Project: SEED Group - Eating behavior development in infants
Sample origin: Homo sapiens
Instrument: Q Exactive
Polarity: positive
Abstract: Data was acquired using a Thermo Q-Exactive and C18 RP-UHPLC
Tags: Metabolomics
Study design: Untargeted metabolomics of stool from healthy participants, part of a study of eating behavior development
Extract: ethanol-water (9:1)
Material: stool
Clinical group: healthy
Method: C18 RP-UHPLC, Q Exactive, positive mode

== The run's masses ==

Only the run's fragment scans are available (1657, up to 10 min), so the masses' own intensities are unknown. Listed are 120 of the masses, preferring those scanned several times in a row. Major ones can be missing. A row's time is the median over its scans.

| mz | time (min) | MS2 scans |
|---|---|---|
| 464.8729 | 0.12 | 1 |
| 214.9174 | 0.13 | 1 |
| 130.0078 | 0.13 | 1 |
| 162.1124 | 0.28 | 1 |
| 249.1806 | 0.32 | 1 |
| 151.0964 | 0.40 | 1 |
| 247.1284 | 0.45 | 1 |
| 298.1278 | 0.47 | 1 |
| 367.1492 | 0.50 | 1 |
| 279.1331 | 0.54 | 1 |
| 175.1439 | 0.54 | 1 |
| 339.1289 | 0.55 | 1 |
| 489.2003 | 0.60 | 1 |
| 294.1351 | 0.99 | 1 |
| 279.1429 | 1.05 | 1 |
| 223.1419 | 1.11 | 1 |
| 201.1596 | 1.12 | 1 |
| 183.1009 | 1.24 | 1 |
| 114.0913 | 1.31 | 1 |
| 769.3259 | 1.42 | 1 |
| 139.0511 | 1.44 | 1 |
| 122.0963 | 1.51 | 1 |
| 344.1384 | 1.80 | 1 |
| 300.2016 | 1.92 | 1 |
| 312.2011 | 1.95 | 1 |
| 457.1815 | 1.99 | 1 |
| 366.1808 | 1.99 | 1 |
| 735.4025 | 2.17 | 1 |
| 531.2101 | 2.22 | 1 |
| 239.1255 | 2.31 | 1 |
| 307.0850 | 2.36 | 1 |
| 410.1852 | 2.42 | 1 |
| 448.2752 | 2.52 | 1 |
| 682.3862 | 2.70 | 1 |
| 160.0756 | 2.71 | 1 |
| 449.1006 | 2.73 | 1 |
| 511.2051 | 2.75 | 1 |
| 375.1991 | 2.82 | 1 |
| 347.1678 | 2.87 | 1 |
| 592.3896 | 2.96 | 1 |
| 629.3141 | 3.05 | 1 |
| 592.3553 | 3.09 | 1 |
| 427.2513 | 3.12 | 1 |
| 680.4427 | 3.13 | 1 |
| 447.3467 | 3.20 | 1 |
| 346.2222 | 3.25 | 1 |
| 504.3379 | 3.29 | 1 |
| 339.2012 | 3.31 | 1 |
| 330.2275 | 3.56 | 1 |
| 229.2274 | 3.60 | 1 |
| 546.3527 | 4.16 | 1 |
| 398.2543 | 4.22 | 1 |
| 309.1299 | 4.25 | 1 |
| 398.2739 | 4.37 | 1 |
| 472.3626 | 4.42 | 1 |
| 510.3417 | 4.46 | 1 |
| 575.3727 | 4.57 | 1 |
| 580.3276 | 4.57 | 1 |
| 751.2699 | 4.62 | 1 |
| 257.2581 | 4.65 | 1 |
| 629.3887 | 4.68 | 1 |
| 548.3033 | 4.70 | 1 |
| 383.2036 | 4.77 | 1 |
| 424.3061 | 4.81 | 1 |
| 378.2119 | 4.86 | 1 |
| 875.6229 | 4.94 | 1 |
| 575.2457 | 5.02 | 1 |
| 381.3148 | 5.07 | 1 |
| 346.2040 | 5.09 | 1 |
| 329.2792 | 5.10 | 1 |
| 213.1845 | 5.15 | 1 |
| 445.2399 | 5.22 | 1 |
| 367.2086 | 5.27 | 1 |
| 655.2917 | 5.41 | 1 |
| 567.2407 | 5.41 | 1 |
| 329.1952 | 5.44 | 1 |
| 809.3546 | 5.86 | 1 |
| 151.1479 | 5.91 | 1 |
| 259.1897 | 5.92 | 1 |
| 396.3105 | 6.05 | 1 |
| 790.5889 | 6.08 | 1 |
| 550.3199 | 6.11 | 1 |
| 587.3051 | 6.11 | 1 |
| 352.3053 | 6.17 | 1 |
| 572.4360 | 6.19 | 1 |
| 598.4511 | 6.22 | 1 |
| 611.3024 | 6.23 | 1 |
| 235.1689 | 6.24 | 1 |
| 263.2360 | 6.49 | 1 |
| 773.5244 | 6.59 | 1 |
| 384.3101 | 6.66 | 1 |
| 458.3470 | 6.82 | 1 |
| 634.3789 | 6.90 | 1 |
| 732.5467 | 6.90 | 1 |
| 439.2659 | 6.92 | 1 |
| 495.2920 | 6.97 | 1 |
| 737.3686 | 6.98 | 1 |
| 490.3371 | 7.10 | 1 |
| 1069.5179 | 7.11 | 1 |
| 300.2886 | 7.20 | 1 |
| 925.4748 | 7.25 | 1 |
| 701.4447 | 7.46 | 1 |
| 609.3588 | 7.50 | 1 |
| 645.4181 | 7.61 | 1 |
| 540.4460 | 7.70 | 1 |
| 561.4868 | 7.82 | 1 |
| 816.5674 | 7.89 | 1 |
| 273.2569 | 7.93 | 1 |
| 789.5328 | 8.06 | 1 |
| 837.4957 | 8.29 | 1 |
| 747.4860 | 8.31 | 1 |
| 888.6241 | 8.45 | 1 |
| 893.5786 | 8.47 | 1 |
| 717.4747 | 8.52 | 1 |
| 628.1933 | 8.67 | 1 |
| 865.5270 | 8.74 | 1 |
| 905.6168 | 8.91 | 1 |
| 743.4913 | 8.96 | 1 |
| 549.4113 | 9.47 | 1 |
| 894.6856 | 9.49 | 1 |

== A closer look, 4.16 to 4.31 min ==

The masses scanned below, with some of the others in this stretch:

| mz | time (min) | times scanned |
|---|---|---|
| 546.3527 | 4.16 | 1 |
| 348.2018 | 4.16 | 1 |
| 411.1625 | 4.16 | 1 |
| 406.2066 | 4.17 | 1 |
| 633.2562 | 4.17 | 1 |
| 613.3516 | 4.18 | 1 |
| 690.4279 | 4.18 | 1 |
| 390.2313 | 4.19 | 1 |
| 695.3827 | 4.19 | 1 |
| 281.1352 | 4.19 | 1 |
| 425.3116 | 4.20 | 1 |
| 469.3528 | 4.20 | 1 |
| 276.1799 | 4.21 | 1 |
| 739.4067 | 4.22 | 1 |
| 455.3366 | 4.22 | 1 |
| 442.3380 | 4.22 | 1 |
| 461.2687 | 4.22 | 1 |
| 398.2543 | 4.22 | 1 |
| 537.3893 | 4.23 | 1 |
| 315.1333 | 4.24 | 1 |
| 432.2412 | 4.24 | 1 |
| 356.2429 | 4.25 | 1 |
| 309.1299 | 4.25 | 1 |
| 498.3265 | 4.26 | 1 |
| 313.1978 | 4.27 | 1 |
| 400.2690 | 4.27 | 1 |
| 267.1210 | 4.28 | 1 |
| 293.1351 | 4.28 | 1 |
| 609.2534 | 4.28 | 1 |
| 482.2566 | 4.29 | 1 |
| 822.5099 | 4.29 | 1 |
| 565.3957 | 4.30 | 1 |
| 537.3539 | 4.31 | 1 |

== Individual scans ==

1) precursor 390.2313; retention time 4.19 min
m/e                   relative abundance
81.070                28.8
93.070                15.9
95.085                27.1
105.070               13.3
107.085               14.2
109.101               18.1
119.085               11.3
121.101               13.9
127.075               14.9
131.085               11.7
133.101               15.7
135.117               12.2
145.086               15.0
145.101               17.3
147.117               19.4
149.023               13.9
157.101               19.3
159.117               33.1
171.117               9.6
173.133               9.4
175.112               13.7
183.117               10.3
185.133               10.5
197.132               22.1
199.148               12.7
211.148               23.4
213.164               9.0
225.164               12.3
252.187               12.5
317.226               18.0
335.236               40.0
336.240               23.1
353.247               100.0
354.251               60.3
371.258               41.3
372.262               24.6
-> Small ions: 173.133 C13H17+, 171.117 C13H15+, 159.117 C12H15+, 157.101 C12H13+, 147.117 C11H15+, 145.101 C11H13+, 135.117 C10H15+, 131.085 C10H11+, 127.075 C7H11O2+, 121.101 C9H13+, 119.085 C9H11+, 109.101 C8H13+, 107.085 C8H11+, 105.070 C8H9+, 95.085 C7H11+, 93.070 C7H9+, 81.070 C6H9+.

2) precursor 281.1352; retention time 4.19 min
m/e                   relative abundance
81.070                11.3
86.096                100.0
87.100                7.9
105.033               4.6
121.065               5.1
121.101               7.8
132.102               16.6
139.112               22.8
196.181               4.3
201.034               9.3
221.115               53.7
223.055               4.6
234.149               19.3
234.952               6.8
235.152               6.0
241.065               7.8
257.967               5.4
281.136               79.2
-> Precursor loses C2H4O2 to 221.115. Small ions: 139.112 C9H15O+, 132.102 C6H14NO2+, 121.101 C9H13+, 86.096 C5H12N+, 81.070 C6H9+. Possible markers: 86.096 (leucine or isoleucine immonium).

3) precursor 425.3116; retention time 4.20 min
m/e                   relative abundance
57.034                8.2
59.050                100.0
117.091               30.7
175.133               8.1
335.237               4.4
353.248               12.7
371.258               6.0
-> Level 3: C21H44O8 | [M+H]+ | PPG (7) or isomer | CC(O)COC(C)COC(C)COC(C)COC(C)COC(C)COC(C)CO. Compound class: Organic oxygen compounds > Organooxygen compounds.
Annotated peaks: 57.034 C3H5O+; 59.050 C3H7O+; 117.091 C6H13O2+; 175.133 C9H19O3+

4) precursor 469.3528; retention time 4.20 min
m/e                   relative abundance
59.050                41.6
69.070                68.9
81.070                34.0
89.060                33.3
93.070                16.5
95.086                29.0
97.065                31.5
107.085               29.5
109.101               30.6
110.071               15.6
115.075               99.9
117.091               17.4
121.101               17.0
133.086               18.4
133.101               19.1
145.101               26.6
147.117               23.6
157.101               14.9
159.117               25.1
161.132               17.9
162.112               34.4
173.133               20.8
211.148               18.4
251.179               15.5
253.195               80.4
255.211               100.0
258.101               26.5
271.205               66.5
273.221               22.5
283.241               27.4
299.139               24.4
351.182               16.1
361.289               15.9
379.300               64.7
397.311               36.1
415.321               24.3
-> Ion C27H49O6+, likely [M+H]+ of C27H48O6; structure open. Estimated probability 0.95. Likely class: Steroids and steroid derivatives.
Annotated peaks: 59.050 C3H7O+; 69.070 C5H9+; 81.070 C6H9+; 93.070 C7H9+; 95.086 C7H11+; 97.065 C6H9O+; 107.085 C8H11+; 109.101 C8H13+; 115.075 C6H11O2+; 117.091 C6H13O2+; 121.101 C9H13+; 145.101 C11H13+; 147.117 C11H15+; 157.101 C12H13+; 159.117 C12H15+; 161.132 C12H17+; 173.133 C13H17+; 211.148 C16H19+; 251.179 C19H23+; 253.195 C19H25+; 255.211 C19H27+; 379.300 C27H39O+; 397.311 C27H41O2+; 415.321 C27H43O3+ (loss of 3 H2O)

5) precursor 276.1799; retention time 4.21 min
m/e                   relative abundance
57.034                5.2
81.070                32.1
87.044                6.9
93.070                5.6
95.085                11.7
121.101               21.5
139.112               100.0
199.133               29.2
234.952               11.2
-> Ion C13H26NO5+, likely [M+NH4]+ of C13H22O5; structure open. Estimated probability 0.98. Likely class: Carboxylic acids and derivatives.
Possible structures for C13H22O5 [M+NH4]+ (probability): (6-acetyloxy-3,4,5-trimethyloxan-2-yl)methyl acetate, CC(=O)OCC1OC(OC(C)=O)C(C)C(C)C1C (0.07); (5-acetyloxy-3,4,6-trimethyloxan-2-yl)methyl acetate, CC(=O)OCC1OC(C)C(OC(C)=O)C(C)C1C (0.03); none of these (0.90)
Annotated peaks: 57.034 C3H5O+; 81.070 C6H9+ (loss of C7H17NO5); 87.044 C4H7O2+ (loss of C9H19NO3); 93.070 C7H9+; 95.085 C7H11+ (loss of C6H15NO5); 121.101 C9H13+; 139.112 C9H15O+ (loss of C4H11NO4); 199.133 C11H19O3+ (loss of C2H7NO2)

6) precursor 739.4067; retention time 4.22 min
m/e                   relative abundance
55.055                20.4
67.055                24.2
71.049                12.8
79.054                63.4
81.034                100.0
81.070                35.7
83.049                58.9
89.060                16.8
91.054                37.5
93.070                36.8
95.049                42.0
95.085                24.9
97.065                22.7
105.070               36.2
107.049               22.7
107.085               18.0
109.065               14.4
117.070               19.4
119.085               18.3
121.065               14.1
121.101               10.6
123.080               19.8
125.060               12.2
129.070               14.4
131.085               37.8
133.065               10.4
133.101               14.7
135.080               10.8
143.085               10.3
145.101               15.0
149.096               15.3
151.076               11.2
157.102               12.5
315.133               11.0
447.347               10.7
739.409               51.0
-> Ion C33H64NaO16+, likely [M+Na]+ of C33H64O16; structure open. Another ion of the same compound would help confirm this. Estimated probability 0.84.
Annotated peaks: 55.055 C4H7+; 67.055 C5H7+; 71.049 C4H7O+; 79.054 C6H7+; 81.034 C5H5O+; 81.070 C6H9+; 83.049 C5H7O+; 89.060 C4H9O2+; 91.054 C7H7+; 93.070 C7H9+; 95.049 C6H7O+; 95.085 C7H11+; 97.065 C6H9O+; 105.070 C8H9+; 107.049 C7H7O+; 107.085 C8H11+; 109.065 C7H9O+; 117.070 C9H9+; 119.085 C9H11+; 121.065 C8H9O+; 121.101 C9H13+; 123.080 C8H11O+; 125.060 C7H9O2+; 129.070 C10H9+; 131.085 C10H11+; 133.065 C9H9O+; 135.080 C9H11O+; 143.085 C11H11+; 145.101 C11H13+; 149.096 C10H13O+; 151.076 C9H11O2+; 157.102 C12H13+; 739.409 precursor

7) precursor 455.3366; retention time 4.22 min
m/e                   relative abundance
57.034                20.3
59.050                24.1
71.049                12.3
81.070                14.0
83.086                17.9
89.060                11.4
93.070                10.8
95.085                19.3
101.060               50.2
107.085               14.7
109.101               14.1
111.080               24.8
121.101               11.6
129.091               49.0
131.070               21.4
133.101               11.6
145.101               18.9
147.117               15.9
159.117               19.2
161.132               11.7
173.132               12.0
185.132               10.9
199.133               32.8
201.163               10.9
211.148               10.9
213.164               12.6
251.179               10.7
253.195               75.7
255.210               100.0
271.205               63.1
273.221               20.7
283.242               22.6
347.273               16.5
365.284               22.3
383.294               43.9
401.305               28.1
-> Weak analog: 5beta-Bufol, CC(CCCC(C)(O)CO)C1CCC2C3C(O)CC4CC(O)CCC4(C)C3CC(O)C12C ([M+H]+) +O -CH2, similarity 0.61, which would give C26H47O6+. Precursor loses 3 H2O to 401.305. Small ions: 173.132 C13H17+, 161.132 C12H17+, 159.117 C12H15+, 147.117 C11H15+, 145.101 C11H13+, 131.070 C6H11O3+, 129.091 C7H13O2+, 121.101 C9H13+, 111.080 C7H11O+, 109.101 C8H13+, 107.085 C8H11+, 101.060 C5H9O2+, 95.085 C7H11+, 93.070 C7H9+, 89.060 C4H9O2+, 83.086 C6H11+, 81.070 C6H9+, 71.049 C4H7O+, 59.050 C3H7O+, 57.034 C3H5O+.

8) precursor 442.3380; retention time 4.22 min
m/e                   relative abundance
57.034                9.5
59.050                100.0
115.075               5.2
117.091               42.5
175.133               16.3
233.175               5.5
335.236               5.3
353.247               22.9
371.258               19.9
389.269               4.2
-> Appears at about the same time as scan 3, and together they fit one molecule, C21H44O8, as [M+H]+ there and [M+NH4]+ here. So this ion is probably C21H48NO8+.
Annotated peaks: 57.034 C3H5O+; 59.050 C3H7O+; 115.075 C6H11O2+; 117.091 C6H13O2+; 175.133 C9H19O3+; 233.175 C12H25O4+

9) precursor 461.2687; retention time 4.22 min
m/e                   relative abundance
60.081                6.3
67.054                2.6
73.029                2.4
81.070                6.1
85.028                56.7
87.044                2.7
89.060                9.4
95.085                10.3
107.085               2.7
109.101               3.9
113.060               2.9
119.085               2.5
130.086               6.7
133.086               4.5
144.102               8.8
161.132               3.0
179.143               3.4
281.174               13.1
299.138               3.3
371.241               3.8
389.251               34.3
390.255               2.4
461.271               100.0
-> Ion C21H42NaO9+, likely [M+Na]+ of C21H42O9; structure open. This scan alone may not settle the call. Estimated probability 0.78.
Possible structures for C21H42O9 [M+Na]+ (probability): CCCCCCOCCOCCOCCOCCOCCOCCOCCC(=O)O (0.28); CC(O)COC(C)COC(C)COC(C)COC(C)COC(C)COCCC(=O)O (0.12); none of these (0.60)
Annotated peaks: 67.054 C5H7+; 73.029 C3H5O2+; 81.070 C6H9+; 85.028 C4H5O2+; 87.044 C4H7O2+; 89.060 C4H9O2+; 95.085 C7H11+; 107.085 C8H11+; 109.101 C8H13+; 113.060 C6H9O2+; 119.085 C9H11+; 161.132 C12H17+; 179.143 C12H19O+; 389.251 C18H38NaO7+ (loss of C3H4O2); 461.271 precursor

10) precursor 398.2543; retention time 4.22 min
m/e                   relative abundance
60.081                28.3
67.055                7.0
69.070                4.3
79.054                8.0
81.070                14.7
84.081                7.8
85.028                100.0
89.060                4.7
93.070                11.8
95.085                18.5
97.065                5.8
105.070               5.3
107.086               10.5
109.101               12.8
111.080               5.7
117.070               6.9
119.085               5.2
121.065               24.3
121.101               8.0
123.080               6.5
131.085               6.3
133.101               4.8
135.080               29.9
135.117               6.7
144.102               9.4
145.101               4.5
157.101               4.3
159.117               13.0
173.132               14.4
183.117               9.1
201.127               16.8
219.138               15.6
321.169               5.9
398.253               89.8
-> Level 3: CAR 14:3;O2 | C21H35NO6 | [M+H]+.
Annotated peaks: 60.081 C3H10N+; 67.055 C5H7+; 69.070 C5H9+; 79.054 C6H7+; 81.070 C6H9+; 84.081 C5H10N+; 85.028 C4H5O2+; 93.070 C7H9+; 95.085 C7H11+; 97.065 C6H9O+; 105.070 C8H9+; 107.086 C8H11+; 109.101 C8H13+; 111.080 C7H11O+; 117.070 C9H9+; 119.085 C9H11+; 121.065 C8H9O+; 121.101 C9H13+; 123.080 C8H11O+; 131.085 C10H11+; 135.080 C9H11O+; 135.117 C10H15+; 144.102 C7H14NO2+; 145.101 C11H13+; 157.101 C12H13+; 159.117 C12H15+; 173.132 C13H17+; 183.117 C14H15+; 201.127 C14H17O+; 219.138 C14H19O2+ (loss of C7H17NO4); 321.169 C18H25O5+; 398.253 precursor

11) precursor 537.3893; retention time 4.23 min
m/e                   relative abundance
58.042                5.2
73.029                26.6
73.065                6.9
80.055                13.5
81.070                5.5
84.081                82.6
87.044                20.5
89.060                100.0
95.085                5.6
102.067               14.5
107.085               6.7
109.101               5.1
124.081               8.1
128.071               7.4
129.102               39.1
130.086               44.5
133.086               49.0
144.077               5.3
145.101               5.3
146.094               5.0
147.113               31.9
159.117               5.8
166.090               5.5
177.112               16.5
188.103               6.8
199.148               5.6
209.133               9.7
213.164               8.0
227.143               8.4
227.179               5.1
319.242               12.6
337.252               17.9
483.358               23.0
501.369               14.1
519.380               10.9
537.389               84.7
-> Lys-CA, CC(CCC(=O)NC(CCCCN)C(=O)O)C1CCC2C3C(O)CC4CC(O)CCC4(C)C3CC(O)C12C or a close isomer (C30H52N2O6, [M+H]+). Estimated probability 0.90. Likely class: Steroids and steroid derivatives.
Possible structures for C30H52N2O6 [M+H]+ (probability): Lys-CA, CC(CCC(=O)NC(CCCCN)C(=O)O)C1CCC2C3C(O)CC4CC(O)CCC4(C)C3CC(O)C12C (0.21); none of these (0.79)
Annotated peaks: 73.029 C3H5O2+; 73.065 C4H9O+; 81.070 C6H9+; 84.081 C5H10N+; 87.044 C4H7O2+; 95.085 C7H11+; 107.085 C8H11+; 109.101 C8H13+; 128.071 C6H10NO2+; 129.102 C6H13N2O+; 130.086 C6H12NO2+; 145.101 C11H13+; 147.113 C6H15N2O2+; 159.117 C12H15+; 199.148 C15H19+; 209.133 C16H17+; 213.164 C16H21+; 227.143 C16H19O+; 227.179 C17H23+; 483.358 C30H47N2O3+ (loss of 3 H2O); 501.369 C30H49N2O4+ (loss of 2 H2O); 519.380 C30H51N2O5+ (loss of H2O); 537.389 precursor

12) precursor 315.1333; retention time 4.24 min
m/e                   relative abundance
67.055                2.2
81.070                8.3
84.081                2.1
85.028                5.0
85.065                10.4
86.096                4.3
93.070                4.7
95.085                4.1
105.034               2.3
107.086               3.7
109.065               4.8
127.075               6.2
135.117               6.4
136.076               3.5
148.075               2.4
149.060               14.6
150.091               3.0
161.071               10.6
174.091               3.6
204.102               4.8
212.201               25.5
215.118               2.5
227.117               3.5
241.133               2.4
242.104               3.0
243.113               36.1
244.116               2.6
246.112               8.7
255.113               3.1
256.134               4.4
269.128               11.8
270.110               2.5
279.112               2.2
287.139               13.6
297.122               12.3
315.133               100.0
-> Ion C17H19N2O4+, likely [M+H]+ of C17H18N2O4; structure open. Estimated probability 0.82.
Annotated peaks: 67.055 C5H7+; 81.070 C6H9+; 84.081 C5H10N+; 85.028 C4H5O2+; 85.065 C5H9O+; 86.096 C5H12N+; 93.070 C7H9+; 95.085 C7H11+; 105.034 C7H5O+; 107.086 C8H11+; 109.065 C7H9O+; 127.075 C7H11O2+ (loss of C10H8N2O2); 135.117 C10H15+ (loss of C7H4N2O4); 136.076 C8H10NO+ (loss of C9H9NO3); 148.075 C9H10NO+ (loss of C8H9NO3); 149.060 C9H9O2+ (loss of C8H10N2O2); 150.091 C9H12NO+ (loss of C8H7NO3); 161.071 C9H9N2O+ (loss of C8H10O3); 174.091 C11H12NO+ (loss of C6H7NO3); 204.102 C12H14NO2+ (loss of C5H5NO2); 215.118 C13H15N2O+ (loss of C4H4O3); 227.117 C14H15N2O+ (loss of C3H4O3); 241.133 C15H17N2O+ (loss of C2H2O3); 243.113 C14H15N2O2+ (loss of C3H4O2); 246.112 C14H16NO3+ (loss of C3H3NO); 255.113 C15H15N2O2+ (loss of C2H4O2); 256.134 C16H18NO2+ (loss of CHNO2); 269.128 C16H17N2O2+ (loss of CH2O2); 279.112 C17H15N2O2+ (loss of 2 H2O); 287.139 C16H19N2O3+ (loss of CO); 297.122 C17H17N2O3+ (loss of H2O); 315.133 precursor

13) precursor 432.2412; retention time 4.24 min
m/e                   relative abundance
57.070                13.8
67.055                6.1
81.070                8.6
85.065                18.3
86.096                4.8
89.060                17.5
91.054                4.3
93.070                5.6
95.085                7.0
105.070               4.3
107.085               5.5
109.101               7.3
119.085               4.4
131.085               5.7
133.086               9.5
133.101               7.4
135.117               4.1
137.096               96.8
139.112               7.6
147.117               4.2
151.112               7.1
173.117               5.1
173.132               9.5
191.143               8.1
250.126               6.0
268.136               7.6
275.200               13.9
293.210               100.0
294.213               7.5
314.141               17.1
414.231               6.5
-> Ion formula probably C21H38NO6S+. This scan alone may not settle the call. Estimated probability 0.75.
Annotated peaks: 57.070 C4H9+; 67.055 C5H7+; 81.070 C6H9+; 85.065 C5H9O+; 86.096 C5H12N+; 91.054 C7H7+; 93.070 C7H9+; 95.085 C7H11+; 105.070 C8H9+; 107.085 C8H11+; 109.101 C8H13+; 119.085 C9H11+; 131.085 C10H11+; 135.117 C10H15+; 137.096 C9H13O+; 139.112 C9H15O+; 147.117 C11H15+; 151.112 C10H15O+; 173.117 C9H17O3+; 173.132 C13H17+; 191.143 C13H19O+; 268.136 C14H22NO2S+ (loss of C7H16O4); 275.200 C18H27O2+; 293.210 C18H29O3+ (loss of C3H9NO3S); 314.141 C15H24NO4S+ (loss of C6H14O2); 414.231 C21H36NO5S+ (loss of H2O)

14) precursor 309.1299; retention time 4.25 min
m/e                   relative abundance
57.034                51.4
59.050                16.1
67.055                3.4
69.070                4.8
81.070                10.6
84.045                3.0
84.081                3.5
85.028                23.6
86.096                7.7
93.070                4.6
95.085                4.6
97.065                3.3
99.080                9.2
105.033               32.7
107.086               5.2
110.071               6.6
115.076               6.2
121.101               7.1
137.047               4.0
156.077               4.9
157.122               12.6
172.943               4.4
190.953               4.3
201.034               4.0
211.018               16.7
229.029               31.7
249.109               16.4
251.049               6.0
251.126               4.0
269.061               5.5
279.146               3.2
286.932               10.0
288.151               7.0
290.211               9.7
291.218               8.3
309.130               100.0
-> Precursor loses C2H4O2 to 249.109. Small ions: 157.122 C9H17O2+, 121.101 C9H13+, 115.076 C6H11O2+, 107.086 C8H11+, 97.065 C6H9O+, 95.085 C7H11+, 93.070 C7H9+, 86.096 C5H12N+, 85.028 C4H5O2+, 84.081 C5H10N+, 84.045 C4H6NO+, 81.070 C6H9+, 69.070 C5H9+, 67.055 C5H7+, 59.050 C3H7O+, 57.034 C3H5O+.

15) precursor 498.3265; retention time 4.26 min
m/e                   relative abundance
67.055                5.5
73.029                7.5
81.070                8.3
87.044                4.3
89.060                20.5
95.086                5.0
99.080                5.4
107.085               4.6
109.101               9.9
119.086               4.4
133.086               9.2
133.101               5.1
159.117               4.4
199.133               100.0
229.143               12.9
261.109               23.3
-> Ion C23H48NO10+, likely [M+NH4]+ of C23H44O10; structure open. Estimated probability 0.79.
Annotated peaks: 67.055 C5H7+; 73.029 C3H5O2+; 81.070 C6H9+; 87.044 C4H7O2+; 89.060 C4H9O2+; 95.086 C7H11+; 99.080 C6H11O+; 107.085 C8H11+; 109.101 C8H13+; 119.086 C9H11+; 159.117 C12H15+; 199.133 C11H19O3+; 229.143 C12H21O4+

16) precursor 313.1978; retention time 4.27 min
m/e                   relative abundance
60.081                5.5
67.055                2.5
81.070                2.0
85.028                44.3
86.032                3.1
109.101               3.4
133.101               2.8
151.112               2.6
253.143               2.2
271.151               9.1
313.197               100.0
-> Precursor loses C3H6 to 271.151. Small ions: 109.101 C8H13+, 85.028 C4H5O2+, 67.055 C5H7+, 60.081 C3H10N+. Possible markers: 85.028 (the acylcarnitine marker).

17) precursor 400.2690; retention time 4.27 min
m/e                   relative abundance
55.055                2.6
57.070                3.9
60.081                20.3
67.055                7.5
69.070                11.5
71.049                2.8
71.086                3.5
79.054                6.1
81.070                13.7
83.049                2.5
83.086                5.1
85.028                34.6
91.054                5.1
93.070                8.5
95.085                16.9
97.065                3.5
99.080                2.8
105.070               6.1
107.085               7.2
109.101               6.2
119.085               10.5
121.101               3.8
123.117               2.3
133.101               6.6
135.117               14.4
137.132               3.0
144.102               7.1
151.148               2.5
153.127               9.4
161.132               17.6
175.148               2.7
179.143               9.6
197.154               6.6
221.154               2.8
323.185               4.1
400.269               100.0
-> Lipid: CAR 14:2;O2 (C21H37NO6, [M+H]+).
Annotated peaks: 55.055 C4H7+; 57.070 C4H9+; 60.081 C3H10N+; 67.055 C5H7+; 69.070 C5H9+; 71.049 C4H7O+; 71.086 C5H11+; 79.054 C6H7+; 81.070 C6H9+; 83.049 C5H7O+; 83.086 C6H11+; 85.028 C4H5O2+; 91.054 C7H7+; 93.070 C7H9+; 95.085 C7H11+; 97.065 C6H9O+; 99.080 C6H11O+; 105.070 C8H9+; 107.085 C8H11+; 109.101 C8H13+; 119.085 C9H11+; 121.101 C9H13+; 123.117 C9H15+; 135.117 C10H15+; 137.132 C10H17+; 144.102 C7H14NO2+; 151.148 C11H19+; 153.127 C10H17O+; 161.132 C12H17+; 175.148 C13H19+; 179.143 C12H19O+; 197.154 C12H21O2+; 221.154 C14H21O2+ (loss of C7H17NO4); 323.185 C18H27O5+; 400.269 precursor

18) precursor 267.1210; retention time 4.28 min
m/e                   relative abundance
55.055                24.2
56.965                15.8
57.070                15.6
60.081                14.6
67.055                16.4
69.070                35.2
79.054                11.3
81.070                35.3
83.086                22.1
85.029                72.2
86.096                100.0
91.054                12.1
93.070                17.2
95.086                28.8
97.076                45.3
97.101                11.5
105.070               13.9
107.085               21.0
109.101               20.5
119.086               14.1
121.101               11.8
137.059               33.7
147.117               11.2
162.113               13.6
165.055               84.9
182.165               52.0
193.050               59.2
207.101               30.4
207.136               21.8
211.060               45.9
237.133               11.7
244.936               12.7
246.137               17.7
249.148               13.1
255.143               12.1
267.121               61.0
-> Small ions: 162.113 C7H16NO3+, 147.117 C11H15+, 121.101 C9H13+, 119.086 C9H11+, 109.101 C8H13+, 107.085 C8H11+, 105.070 C8H9+, 97.101 C7H13+, 97.076 C5H9N2+, 95.086 C7H11+, 93.070 C7H9+, 91.054 C7H7+, 86.096 C5H12N+, 85.029 C4H5O2+, 83.086 C6H11+, 81.070 C6H9+, 79.054 C6H7+, 69.070 C5H9+, 67.055 C5H7+, 60.081 C3H10N+, 57.070 C4H9+, 55.055 C4H7+. Possible markers: 86.096 (leucine or isoleucine immonium), 85.029 (the acylcarnitine marker).

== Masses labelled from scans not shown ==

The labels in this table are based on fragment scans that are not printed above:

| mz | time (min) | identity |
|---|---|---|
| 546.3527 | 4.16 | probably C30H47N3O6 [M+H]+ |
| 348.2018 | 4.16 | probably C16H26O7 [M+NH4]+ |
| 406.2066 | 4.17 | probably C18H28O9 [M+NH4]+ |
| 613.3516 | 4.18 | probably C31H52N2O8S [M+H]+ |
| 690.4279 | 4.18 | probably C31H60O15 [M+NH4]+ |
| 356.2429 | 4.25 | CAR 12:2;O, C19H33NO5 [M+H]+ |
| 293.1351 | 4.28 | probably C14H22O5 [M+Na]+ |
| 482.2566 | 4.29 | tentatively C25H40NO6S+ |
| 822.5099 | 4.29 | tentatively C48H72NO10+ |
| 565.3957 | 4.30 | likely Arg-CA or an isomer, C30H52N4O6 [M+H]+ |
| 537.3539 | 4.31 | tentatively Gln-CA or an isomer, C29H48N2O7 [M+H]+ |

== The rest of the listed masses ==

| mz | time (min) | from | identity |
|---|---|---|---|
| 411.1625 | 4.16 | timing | probably [M+Na]+ of the molecule that gives 406.2066 (C18H28O9) |
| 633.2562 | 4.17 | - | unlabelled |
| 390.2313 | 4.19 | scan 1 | unlabelled |
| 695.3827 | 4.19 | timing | probably [M+Na]+ of the molecule that gives 690.4279 (C31H60O15) |
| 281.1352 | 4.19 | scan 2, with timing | probably [M+Na]+ of the molecule that gives 276.1799 (C13H22O5) |
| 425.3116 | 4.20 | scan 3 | tentatively PPG (7) or an isomer, C21H44O8 [M+H]+, usually a lab contaminant |
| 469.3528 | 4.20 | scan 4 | probably C27H48O6 [M+H]+ |
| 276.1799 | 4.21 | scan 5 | probably C13H22O5 [M+NH4]+ |
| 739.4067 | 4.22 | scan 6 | probably C33H64O16 [M+Na]+ |
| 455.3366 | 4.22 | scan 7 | unlabelled |
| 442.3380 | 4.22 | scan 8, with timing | probably [M+NH4]+ of the molecule that gives 425.3116 (tentatively PPG (7) or an isomer), usually a lab contaminant |
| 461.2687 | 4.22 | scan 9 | probably C21H42O9 [M+Na]+ |
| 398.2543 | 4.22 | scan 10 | CAR 14:3;O2, C21H35NO6 [M+H]+ |
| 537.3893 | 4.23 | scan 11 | Lys-CA or an isomer, C30H52N2O6 [M+H]+ |
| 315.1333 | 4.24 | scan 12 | probably C17H18N2O4 [M+H]+ |
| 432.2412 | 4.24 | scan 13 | tentatively C21H38NO6S+ |
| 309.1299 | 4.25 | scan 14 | unlabelled |
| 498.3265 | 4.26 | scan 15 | probably C23H44O10 [M+NH4]+ |
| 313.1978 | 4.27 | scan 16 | unlabelled |
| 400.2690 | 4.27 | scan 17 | CAR 14:2;O2, C21H37NO6 [M+H]+ |
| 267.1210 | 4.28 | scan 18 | unlabelled |
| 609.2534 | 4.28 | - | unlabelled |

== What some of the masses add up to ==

- At 4.17 min, 2 masses probably come from one molecule, C18H28O9: 406.2066 [M+NH4]+ and 411.1625 [M+Na]+.
- At 4.18 min, 2 masses probably come from one molecule, C31H60O15: 690.4279 [M+NH4]+ and 695.3827 [M+Na]+.
- At 4.20 min, 2 masses probably come from one molecule, tentatively PPG (7) or an isomer (C21H44O8), usually a lab contaminant: 425.3116 [M+H]+ and 442.3380 [M+NH4]+.
- At 4.21 min, 2 masses probably come from one molecule, C13H22O5: 276.1799 [M+NH4]+ and 281.1352 [M+Na]+.